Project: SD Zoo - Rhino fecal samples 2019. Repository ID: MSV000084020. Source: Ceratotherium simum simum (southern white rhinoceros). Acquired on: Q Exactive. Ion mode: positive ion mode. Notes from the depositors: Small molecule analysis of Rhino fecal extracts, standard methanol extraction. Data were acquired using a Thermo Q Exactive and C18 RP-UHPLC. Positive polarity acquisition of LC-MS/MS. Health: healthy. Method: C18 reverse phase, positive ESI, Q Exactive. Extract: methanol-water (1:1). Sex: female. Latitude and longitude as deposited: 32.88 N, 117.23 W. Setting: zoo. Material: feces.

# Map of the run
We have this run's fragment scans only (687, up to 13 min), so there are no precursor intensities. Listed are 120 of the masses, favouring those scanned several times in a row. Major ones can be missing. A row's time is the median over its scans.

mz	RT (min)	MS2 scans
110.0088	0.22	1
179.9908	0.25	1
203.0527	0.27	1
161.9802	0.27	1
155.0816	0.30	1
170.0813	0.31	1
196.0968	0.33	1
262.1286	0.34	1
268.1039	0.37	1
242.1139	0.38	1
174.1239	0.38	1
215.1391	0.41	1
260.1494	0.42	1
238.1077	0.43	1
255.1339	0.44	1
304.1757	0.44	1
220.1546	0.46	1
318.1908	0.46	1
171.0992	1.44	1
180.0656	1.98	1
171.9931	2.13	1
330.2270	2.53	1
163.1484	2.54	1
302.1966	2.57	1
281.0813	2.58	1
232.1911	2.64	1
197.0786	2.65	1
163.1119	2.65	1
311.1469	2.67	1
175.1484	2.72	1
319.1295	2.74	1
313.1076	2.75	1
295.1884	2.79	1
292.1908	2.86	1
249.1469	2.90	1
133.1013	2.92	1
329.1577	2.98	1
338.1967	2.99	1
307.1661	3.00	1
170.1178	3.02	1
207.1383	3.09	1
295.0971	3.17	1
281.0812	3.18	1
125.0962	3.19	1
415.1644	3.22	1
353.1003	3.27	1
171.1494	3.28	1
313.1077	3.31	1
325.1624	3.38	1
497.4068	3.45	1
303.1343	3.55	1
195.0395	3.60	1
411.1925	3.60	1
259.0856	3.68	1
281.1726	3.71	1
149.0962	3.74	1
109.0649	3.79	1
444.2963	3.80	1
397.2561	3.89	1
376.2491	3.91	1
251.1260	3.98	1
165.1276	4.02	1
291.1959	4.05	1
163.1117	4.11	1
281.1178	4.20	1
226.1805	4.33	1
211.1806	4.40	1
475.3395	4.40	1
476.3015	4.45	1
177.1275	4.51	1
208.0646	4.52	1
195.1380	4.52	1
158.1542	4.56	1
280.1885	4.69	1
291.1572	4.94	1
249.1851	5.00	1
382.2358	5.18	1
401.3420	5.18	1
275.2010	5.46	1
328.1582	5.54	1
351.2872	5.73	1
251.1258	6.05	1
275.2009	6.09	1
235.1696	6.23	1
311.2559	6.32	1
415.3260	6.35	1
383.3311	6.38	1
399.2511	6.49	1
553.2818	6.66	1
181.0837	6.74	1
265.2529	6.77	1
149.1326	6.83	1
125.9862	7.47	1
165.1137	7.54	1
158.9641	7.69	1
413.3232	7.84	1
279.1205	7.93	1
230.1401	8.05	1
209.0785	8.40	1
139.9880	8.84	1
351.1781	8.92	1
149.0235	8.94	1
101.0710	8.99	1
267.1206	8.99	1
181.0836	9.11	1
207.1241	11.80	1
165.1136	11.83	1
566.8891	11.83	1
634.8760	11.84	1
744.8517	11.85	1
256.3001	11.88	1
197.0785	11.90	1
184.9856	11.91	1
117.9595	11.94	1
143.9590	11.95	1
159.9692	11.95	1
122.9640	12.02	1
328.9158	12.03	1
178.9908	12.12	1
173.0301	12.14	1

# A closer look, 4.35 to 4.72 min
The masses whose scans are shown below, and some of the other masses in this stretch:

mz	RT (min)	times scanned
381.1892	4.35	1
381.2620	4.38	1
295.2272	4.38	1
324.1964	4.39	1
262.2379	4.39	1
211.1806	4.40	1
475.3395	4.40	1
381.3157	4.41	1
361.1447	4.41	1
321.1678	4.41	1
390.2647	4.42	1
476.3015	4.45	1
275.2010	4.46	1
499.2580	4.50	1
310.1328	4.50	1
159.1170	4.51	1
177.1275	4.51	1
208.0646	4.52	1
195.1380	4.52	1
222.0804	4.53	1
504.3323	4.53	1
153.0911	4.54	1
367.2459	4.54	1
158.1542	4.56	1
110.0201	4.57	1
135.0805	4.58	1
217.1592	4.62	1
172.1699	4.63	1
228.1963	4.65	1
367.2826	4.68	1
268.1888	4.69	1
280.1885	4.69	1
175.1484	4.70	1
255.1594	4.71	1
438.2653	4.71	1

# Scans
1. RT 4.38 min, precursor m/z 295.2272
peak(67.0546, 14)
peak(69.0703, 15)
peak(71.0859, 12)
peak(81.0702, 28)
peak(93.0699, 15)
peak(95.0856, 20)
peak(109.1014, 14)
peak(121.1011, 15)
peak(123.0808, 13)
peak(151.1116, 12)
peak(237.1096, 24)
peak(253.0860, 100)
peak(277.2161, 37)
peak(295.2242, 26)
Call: Losses from the precursor: H2O to 277.2161. Composition C18H31O3+; not identified further. Confidence 1.00.

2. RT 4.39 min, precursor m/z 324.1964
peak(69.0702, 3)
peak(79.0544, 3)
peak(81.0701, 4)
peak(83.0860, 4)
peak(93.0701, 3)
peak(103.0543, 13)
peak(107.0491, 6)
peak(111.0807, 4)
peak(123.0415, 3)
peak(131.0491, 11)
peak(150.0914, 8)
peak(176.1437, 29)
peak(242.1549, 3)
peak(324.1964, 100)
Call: Composition C21H26NO2+; not identified further. A better scan would help confirm this. Confidence 0.97.

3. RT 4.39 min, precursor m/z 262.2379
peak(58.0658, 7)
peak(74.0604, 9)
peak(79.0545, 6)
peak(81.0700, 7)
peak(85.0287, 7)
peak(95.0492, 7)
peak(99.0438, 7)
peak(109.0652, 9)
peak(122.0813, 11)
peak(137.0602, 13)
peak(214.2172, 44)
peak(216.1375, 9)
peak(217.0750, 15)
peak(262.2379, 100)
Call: Ion formula probably C14H32NO3+. Confidence 0.70.
Ranked candidates for C14H32NO3 [M]+:
0.11 CCCCCCCCCC[N+](CO)(CO)CCO (in silico)
0.06 CCCCCCCCCC[N+](O)(CCO)CCO (in silico)
0.83 other

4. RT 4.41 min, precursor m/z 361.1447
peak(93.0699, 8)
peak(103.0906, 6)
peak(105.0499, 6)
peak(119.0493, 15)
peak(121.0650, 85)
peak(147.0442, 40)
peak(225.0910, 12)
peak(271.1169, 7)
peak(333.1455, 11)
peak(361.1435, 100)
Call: By mass alone: 121.0650 C8H9O+, 93.0699 C7H9+. Formula candidates: C23H21O4+ 0.28.

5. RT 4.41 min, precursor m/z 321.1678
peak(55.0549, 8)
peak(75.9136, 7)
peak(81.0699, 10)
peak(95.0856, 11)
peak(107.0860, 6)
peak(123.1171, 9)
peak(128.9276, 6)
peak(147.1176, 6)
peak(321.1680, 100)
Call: Ion formula probably C16H26NaO5+. A better scan would help confirm this. Confidence 0.69.
Ranked candidates for C16H26O5 [M+Na]+:
0.30 Artemether, COC1OC2OC3(C)CCC4C(C)CCC(C1C)C24OO3
0.70 other

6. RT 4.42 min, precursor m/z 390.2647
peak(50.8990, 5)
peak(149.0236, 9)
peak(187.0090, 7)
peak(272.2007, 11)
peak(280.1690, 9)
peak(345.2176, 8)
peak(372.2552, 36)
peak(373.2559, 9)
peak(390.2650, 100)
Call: Losses from the precursor: H2O to 372.2552. Ion formula probably C23H36NO4+. A better scan would help confirm this.

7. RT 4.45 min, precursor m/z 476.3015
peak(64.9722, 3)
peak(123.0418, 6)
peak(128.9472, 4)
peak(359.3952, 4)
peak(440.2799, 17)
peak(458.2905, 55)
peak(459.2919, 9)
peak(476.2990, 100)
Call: Losses from the precursor: H2O to 458.2905, 2 H2O to 440.2799. Ion C27H42NO6+, likely [M+H]+ of C27H41NO6; structure open. Confidence 0.90.

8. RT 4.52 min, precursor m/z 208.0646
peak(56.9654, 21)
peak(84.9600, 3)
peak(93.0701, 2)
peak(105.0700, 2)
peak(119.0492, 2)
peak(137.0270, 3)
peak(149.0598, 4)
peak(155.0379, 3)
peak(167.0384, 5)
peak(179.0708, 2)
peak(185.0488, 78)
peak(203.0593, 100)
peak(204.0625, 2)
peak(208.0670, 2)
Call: Likely calcium adduct ion: CaC9H14NO2+. Confidence 0.76.

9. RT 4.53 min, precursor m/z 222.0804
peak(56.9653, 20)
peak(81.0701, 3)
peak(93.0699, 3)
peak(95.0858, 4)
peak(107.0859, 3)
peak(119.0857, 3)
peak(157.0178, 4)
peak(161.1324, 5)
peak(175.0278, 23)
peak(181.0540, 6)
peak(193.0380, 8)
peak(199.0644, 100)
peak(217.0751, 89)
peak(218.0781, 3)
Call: Likely calcium adduct ion: CaC10H16NO2+. Confidence 0.53.

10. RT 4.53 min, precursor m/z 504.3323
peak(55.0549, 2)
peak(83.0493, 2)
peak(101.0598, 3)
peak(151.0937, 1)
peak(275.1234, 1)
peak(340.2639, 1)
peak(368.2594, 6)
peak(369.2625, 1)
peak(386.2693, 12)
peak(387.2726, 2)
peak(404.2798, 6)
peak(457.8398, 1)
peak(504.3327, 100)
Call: Ion C29H46NO6+, likely [M+H]+ of C29H45NO6; structure open. Confidence 0.76.

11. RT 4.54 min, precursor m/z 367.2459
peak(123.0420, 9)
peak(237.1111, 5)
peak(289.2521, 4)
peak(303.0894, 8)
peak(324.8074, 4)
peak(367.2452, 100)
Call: Ion formula probably C19H36NaO5+.

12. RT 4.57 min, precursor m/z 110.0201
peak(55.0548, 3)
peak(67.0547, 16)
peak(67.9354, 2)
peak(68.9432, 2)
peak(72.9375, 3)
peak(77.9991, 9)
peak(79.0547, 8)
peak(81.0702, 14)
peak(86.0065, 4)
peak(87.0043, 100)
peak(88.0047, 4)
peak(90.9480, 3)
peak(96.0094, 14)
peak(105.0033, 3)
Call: Unassigned.

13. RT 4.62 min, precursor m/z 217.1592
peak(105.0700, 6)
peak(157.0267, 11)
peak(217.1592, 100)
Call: Composition C15H21O+; not identified further. A better scan would help confirm this.

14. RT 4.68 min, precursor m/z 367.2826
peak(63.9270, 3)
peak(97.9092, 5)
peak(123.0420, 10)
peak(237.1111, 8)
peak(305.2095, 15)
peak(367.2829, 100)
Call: Ion formula probably C20H40NaO4+. Confidence 0.89.

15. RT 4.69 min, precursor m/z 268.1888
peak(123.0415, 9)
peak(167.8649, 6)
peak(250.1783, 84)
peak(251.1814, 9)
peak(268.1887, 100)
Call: Losses from the precursor: H2O to 250.1783. Ion formula probably C13H27NNaO3+. A better scan would help confirm this. Confidence 0.73.

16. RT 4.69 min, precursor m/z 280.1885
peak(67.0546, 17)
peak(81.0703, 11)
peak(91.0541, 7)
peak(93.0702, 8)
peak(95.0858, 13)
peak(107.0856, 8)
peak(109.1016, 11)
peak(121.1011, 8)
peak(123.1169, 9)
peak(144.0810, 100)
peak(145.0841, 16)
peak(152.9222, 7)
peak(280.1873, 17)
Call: By mass alone: 123.1169 C9H15+, 109.1016 C8H13+, 95.0858 C7H11+, 81.0703 C6H9+, 67.0546 C5H7+.

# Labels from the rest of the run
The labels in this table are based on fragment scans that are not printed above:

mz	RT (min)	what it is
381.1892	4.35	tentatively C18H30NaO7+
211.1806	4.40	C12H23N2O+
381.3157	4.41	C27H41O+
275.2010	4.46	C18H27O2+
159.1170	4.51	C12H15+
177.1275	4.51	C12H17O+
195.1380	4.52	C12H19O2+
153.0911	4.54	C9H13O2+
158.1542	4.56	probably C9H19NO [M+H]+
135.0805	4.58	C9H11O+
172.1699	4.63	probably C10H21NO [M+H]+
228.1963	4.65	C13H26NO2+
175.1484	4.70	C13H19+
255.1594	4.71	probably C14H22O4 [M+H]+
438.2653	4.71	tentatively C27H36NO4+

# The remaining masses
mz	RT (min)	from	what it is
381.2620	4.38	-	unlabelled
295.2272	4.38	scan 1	C18H31O3+
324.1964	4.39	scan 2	probably C21H26NO2+
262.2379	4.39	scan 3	tentatively C14H32NO3+
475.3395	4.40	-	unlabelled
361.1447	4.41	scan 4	unlabelled
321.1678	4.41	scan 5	tentatively C16H26NaO5+
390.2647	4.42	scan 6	tentatively C23H36NO4+
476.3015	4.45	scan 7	probably C27H41NO6 [M+H]+
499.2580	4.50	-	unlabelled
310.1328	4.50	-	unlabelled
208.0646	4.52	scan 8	probably a calcium adduct ion
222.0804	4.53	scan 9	probably a calcium adduct ion
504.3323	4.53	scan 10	probably C29H45NO6 [M+H]+
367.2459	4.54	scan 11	tentatively C19H36NaO5+
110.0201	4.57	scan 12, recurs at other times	unlabelled (perhaps background, or a peak's tail)
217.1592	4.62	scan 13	probably C15H21O+
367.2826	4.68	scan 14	tentatively C20H40NaO4+
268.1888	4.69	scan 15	tentatively C13H27NNaO3+
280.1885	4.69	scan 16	unlabelled